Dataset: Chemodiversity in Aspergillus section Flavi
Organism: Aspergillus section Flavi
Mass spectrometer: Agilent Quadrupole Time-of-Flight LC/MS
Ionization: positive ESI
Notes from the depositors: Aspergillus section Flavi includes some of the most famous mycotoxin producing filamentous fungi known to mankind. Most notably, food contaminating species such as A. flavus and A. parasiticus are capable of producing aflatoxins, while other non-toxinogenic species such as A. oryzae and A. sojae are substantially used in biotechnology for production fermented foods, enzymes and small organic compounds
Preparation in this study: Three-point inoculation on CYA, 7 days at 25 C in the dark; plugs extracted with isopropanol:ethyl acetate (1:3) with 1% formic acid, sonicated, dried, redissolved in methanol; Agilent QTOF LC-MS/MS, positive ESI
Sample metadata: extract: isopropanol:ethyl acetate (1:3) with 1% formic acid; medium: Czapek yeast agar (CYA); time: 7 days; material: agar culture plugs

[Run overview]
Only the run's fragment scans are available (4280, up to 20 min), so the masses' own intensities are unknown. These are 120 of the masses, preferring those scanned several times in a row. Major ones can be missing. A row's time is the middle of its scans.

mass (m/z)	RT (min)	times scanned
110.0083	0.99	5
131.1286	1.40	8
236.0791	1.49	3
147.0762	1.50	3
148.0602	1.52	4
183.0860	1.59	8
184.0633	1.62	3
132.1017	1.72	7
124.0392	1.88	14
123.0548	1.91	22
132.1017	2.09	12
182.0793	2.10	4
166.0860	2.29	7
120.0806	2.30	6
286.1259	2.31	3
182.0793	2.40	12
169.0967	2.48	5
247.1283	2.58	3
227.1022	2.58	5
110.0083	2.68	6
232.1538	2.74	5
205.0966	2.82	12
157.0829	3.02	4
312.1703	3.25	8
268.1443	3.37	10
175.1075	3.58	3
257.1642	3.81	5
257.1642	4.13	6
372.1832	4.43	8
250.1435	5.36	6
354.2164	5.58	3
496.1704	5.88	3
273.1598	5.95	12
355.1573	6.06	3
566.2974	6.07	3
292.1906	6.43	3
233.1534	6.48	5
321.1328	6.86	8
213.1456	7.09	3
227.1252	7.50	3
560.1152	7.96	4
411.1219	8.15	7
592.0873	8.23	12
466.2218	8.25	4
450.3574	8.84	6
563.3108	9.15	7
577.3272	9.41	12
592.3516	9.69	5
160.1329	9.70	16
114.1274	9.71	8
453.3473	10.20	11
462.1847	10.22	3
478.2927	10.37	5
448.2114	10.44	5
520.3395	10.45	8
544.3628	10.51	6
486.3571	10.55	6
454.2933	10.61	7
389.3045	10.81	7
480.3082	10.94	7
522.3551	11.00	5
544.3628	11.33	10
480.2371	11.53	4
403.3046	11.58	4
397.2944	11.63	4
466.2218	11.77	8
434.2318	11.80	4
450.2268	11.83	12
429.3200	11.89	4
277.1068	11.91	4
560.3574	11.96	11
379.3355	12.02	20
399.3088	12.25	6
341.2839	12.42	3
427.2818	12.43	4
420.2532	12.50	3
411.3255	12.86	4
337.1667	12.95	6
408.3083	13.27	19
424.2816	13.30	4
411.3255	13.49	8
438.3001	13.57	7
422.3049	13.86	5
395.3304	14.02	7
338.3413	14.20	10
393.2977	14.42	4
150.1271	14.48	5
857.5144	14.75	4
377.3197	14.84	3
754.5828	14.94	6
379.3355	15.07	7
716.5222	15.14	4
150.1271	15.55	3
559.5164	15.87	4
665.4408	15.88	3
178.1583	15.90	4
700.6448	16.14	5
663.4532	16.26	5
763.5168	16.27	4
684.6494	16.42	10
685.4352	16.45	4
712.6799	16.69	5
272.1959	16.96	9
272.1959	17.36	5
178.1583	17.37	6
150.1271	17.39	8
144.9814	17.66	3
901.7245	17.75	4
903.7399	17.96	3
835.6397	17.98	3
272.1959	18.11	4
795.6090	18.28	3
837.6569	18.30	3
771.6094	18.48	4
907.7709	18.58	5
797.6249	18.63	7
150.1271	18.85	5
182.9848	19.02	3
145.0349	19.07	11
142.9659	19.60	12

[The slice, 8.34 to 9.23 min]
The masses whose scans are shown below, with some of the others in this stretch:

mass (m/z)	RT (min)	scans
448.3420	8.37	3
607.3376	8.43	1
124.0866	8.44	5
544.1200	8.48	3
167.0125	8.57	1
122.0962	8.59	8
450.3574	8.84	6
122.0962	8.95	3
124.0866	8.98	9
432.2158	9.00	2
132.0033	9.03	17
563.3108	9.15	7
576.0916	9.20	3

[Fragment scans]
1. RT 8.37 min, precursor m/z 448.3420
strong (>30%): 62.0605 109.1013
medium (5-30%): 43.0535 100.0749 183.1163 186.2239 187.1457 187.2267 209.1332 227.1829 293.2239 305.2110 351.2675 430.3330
The ion is C27H46NO4+.
Peak formulas, by exact mass:
43.0535 = C3H7+
62.0605 = C2H8NO+
100.0749 = C5H10NO+
109.1013 = C8H13+
183.1163 = C14H15+
305.2110 = C19H29O3+ (C8H17NO lost)
351.2675 = C25H35O+

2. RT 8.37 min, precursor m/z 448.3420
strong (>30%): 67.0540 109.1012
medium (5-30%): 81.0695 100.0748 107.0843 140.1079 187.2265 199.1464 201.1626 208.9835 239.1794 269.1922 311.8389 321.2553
The ion is C27H46NO4+.
Peak formulas, by exact mass:
67.0540 = C5H7+
81.0695 = C6H9+
109.1012 = C8H13+
201.1626 = C15H21+
239.1794 = C18H23+

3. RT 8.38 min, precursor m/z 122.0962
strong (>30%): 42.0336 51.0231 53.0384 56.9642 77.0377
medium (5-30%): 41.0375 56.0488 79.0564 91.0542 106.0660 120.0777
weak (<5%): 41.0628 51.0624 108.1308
The ion is C8H12N+. Likely class: Pyridines and derivatives.
Peak formulas, by exact mass:
41.0375 = C3H5+ (C5H7N lost)
42.0336 = C2H4N+ (C6H8 lost)
51.0231 = C4H3+ (C4H9N lost)
53.0384 = C4H5+ (C4H7N lost)
56.0488 = C3H6N+ (C5H6 lost)
77.0377 = C6H5+ (C2H7N lost)
91.0542 = C7H7+ (CH5N lost)

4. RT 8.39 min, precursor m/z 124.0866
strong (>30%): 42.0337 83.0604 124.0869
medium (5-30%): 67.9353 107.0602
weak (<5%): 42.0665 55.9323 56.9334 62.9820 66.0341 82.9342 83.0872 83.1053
The ion is C6H10N3+.
Peak formulas, by exact mass:
42.0337 = C2H4N+ (C4H6N2 lost)
66.0341 = C4H4N+ (C2H6N2 lost)
83.0604 = C4H7N2+ (C2H3N lost)
107.0602 = C6H7N2+ (NH3 lost)
124.0869 = C6H10N3+ (precursor)

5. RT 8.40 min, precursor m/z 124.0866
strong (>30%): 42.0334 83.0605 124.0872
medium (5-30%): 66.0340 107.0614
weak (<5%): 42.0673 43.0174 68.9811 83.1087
The ion is C6H10N3+.
Peak formulas, by exact mass:
42.0334 = C2H4N+ (C4H6N2 lost)
66.0340 = C4H4N+ (C2H6N2 lost)
83.0605 = C4H7N2+ (C2H3N lost)
124.0872 = C6H10N3+ (precursor)

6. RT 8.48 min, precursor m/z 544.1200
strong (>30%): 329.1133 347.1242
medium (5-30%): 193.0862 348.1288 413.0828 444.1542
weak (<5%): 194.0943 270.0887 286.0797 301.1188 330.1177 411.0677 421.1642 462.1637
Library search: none. Ranked ion formulas (unconfirmed): C25H26N3O7S2+, score 0.17.

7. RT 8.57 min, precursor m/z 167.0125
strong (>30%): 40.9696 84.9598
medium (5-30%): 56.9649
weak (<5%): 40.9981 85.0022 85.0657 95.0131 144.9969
Reads as inorganic or metal-containing ion.

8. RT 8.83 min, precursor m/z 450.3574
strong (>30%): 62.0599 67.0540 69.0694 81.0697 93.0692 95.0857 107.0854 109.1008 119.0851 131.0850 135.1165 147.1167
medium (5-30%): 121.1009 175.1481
The ion is C27H48NO4+.
Peak formulas, by exact mass:
62.0599 = C2H8NO+
67.0540 = C5H7+
69.0694 = C5H9+
81.0697 = C6H9+
93.0692 = C7H9+
95.0857 = C7H11+
107.0854 = C8H11+
109.1008 = C8H13+
119.0851 = C9H11+
121.1009 = C9H13+
131.0850 = C10H11+
135.1165 = C10H15+
147.1167 = C11H15+
175.1481 = C13H19+

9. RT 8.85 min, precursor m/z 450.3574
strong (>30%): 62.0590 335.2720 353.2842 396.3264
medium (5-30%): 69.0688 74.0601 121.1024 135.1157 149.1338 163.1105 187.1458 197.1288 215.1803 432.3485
The ion is C27H48NO4+.
Peak formulas, by exact mass:
62.0590 = C2H8NO+
69.0688 = C5H9+
74.0601 = C3H8NO+
135.1157 = C10H15+
163.1105 = C11H15O+
335.2720 = C25H35+
353.2842 = C25H37O+
396.3264 = C27H42NO+ (3 H2O lost)
432.3485 = C27H46NO3+ (H2O lost)

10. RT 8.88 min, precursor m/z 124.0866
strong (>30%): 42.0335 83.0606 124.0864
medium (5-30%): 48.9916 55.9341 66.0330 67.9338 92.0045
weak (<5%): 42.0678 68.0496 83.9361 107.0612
The ion is C6H10N3+.
Peak formulas, by exact mass:
42.0335 = C2H4N+ (C4H6N2 lost)
66.0330 = C4H4N+ (C2H6N2 lost)
68.0496 = C4H6N+ (C2H4N2 lost)
83.0606 = C4H7N2+ (C2H3N lost)
124.0864 = C6H10N3+ (precursor)

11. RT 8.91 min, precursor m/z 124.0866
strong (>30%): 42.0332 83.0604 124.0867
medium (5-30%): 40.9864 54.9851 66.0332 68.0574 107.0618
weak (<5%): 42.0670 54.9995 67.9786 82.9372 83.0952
The ion is C6H10N3+.
Peak formulas, by exact mass:
42.0332 = C2H4N+ (C4H6N2 lost)
66.0332 = C4H4N+ (C2H6N2 lost)
83.0604 = C4H7N2+ (C2H3N lost)
124.0867 = C6H10N3+ (precursor)

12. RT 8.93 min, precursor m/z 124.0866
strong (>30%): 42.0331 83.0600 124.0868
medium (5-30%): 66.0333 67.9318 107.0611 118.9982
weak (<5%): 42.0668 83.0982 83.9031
The ion is C6H10N3+.
Peak formulas, by exact mass:
42.0331 = C2H4N+ (C4H6N2 lost)
66.0333 = C4H4N+ (C2H6N2 lost)
83.0600 = C4H7N2+ (C2H3N lost)
107.0611 = C6H7N2+ (NH3 lost)
124.0868 = C6H10N3+ (precursor)

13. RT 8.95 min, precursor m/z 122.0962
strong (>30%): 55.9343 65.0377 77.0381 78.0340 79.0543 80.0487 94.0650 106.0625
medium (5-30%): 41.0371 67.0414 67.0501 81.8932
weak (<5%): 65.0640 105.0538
Ion C8H12N+, likely [M+H]+ of C8H11N; structure open. Likely class: Pyridines and derivatives.
Structure candidates for C8H11N [M+H]+, most likely first:
2,4,6-Trimethylpyridine, Cc1cc(C)nc(C)c1, p=0.27
2,3,6-trimethylpyridine, Cc1ccc(C)c(C)n1, p=0.06
2,3,5-Trimethylpyridine, Cc1cnc(C)c(C)c1, p=0.04
other, p=0.63
Peak formulas, by exact mass:
65.0377 = C5H5+ (C3H7N lost)
77.0381 = C6H5+ (C2H7N lost)
78.0340 = C5H4N+ (C3H8 lost)
79.0543 = C6H7+ (C2H5N lost)
80.0487 = C5H6N+ (C3H6 lost)
94.0650 = C6H8N+ (C2H4 lost)

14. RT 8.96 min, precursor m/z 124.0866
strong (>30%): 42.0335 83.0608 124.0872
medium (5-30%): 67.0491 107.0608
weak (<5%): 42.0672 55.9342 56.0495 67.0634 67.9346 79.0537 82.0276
The ion is C6H10N3+.
Peak formulas, by exact mass:
42.0335 = C2H4N+ (C4H6N2 lost)
83.0608 = C4H7N2+ (C2H3N lost)
107.0608 = C6H7N2+ (NH3 lost)
124.0872 = C6H10N3+ (precursor)

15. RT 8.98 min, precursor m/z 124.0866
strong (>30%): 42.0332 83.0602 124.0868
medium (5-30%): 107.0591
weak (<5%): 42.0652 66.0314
The ion is C6H10N3+.
Peak formulas, by exact mass:
42.0332 = C2H4N+ (C4H6N2 lost)
83.0602 = C4H7N2+ (C2H3N lost)
124.0868 = C6H10N3+ (precursor)

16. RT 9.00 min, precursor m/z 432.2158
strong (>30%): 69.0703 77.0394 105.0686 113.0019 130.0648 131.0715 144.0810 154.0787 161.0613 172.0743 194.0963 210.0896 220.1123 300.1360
Tentative composition C27H30NO4+.
Peak formulas, by exact mass:
69.0703 = C5H9+
77.0394 = C6H5+
130.0648 = C9H8N+
144.0810 = C10H10N+
194.0963 = C14H12N+
220.1123 = C16H14N+
300.1360 = C18H20O4+•

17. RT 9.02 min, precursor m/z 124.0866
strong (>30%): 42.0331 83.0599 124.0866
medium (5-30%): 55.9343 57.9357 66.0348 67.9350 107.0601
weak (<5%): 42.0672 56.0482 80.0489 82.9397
The ion is C6H10N3+.
Peak formulas, by exact mass:
42.0331 = C2H4N+ (C4H6N2 lost)
83.0599 = C4H7N2+ (C2H3N lost)
107.0601 = C6H7N2+ (NH3 lost)
124.0866 = C6H10N3+ (precursor)

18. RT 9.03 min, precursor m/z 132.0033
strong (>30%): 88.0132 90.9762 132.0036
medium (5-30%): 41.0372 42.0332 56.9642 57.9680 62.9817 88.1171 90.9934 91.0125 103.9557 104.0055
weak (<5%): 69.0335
Reads as salt cluster ion (C3H4NO2Na2+). This scan alone may not settle the call.

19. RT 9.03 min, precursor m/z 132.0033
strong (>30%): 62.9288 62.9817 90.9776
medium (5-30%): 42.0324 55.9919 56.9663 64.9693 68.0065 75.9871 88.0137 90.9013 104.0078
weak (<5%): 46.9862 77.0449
Reads as inorganic or metal-containing ion.

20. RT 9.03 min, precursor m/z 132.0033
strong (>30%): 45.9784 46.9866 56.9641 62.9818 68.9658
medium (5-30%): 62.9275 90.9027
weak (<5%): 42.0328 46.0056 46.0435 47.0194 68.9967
Reads as inorganic or metal-containing ion.

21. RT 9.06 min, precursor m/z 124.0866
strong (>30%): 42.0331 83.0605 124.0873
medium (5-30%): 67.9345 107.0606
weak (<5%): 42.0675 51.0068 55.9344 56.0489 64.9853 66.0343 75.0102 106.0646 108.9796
The ion is C6H10N3+.
Peak formulas, by exact mass:
42.0331 = C2H4N+ (C4H6N2 lost)
56.0489 = C3H6N+ (C3H4N2 lost)
83.0605 = C4H7N2+ (C2H3N lost)
107.0606 = C6H7N2+ (NH3 lost)
124.0873 = C6H10N3+ (precursor)

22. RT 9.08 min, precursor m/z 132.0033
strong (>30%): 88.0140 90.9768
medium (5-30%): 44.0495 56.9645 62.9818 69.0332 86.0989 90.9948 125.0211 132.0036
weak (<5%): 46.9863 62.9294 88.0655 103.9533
Reads as inorganic or metal-containing ion. This scan alone may not settle the call.

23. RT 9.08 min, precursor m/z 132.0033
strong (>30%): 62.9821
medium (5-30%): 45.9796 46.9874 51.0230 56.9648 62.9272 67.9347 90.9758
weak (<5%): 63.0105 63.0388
Reads as inorganic or metal-containing ion.

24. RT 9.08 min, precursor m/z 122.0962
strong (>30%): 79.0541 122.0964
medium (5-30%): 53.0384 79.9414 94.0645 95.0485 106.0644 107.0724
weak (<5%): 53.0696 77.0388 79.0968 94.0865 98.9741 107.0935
Ion C8H12N+, likely [M+H]+ of C8H11N; structure open. Likely class: Pyridines and derivatives.
Structure candidates for C8H11N [M+H]+, most likely first:
2,4,6-Trimethylpyridine, Cc1cc(C)nc(C)c1, p=0.31
2,3,6-trimethylpyridine, Cc1ccc(C)c(C)n1, p=0.06
other, p=0.63
Peak formulas, by exact mass:
53.0384 = C4H5+ (C4H7N lost)
79.0541 = C6H7+ (C2H5N lost)
94.0645 = C6H8N+ (C2H4 lost)
106.0644 = C7H8N+ (CH4 lost)
107.0724 = C7H9N+•
122.0964 = C8H12N+ (precursor)

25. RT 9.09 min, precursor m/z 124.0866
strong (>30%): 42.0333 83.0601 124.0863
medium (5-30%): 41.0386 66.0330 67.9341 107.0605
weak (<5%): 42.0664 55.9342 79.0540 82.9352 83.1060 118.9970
The ion is C6H10N3+.
Peak formulas, by exact mass:
41.0386 = C3H5+ (C3H5N3 lost)
42.0333 = C2H4N+ (C4H6N2 lost)
66.0330 = C4H4N+ (C2H6N2 lost)
83.0601 = C4H7N2+ (C2H3N lost)
107.0605 = C6H7N2+ (NH3 lost)
124.0863 = C6H10N3+ (precursor)

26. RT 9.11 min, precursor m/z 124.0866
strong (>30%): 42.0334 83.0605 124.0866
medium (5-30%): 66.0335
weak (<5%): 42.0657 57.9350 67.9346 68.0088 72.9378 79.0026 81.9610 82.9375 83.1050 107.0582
The ion is C6H10N3+.
Peak formulas, by exact mass:
42.0334 = C2H4N+ (C4H6N2 lost)
66.0335 = C4H4N+ (C2H6N2 lost)
83.0605 = C4H7N2+ (C2H3N lost)
124.0866 = C6H10N3+ (precursor)

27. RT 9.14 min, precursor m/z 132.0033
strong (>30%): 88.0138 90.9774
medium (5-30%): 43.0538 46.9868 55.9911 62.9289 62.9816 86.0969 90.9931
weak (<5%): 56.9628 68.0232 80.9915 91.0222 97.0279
Reads as inorganic or metal-containing ion. This scan alone may not settle the call.

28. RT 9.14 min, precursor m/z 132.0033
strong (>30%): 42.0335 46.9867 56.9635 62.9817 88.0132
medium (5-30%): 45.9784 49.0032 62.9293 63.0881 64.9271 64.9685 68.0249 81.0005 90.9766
Reads as inorganic or metal-containing ion.

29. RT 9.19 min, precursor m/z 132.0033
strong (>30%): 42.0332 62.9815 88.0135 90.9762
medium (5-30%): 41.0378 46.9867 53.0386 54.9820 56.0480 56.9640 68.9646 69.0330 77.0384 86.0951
Reads as inorganic or metal-containing ion.

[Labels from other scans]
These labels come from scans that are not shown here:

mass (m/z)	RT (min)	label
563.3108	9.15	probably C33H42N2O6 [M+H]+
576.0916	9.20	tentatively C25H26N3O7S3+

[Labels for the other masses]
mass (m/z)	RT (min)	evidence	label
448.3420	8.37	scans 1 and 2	C27H46NO4+
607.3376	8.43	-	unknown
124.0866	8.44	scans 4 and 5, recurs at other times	C6H10N3+ (perhaps background, or a peak's tail)
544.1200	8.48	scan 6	unknown
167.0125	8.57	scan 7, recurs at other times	probably an inorganic or metal-containing ion (perhaps background, or a peak's tail)
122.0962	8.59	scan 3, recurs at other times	C8H12N+ (perhaps background, or a peak's tail)
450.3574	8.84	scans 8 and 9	C27H48NO4+
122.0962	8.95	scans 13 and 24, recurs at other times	probably C8H11N [M+H]+ (perhaps background, or a peak's tail)
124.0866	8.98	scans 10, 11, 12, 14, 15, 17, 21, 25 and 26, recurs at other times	C6H10N3+ (perhaps background, or a peak's tail)
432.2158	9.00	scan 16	tentatively C27H30NO4+
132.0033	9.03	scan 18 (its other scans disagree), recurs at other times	probably a salt cluster ion (perhaps background, or a peak's tail)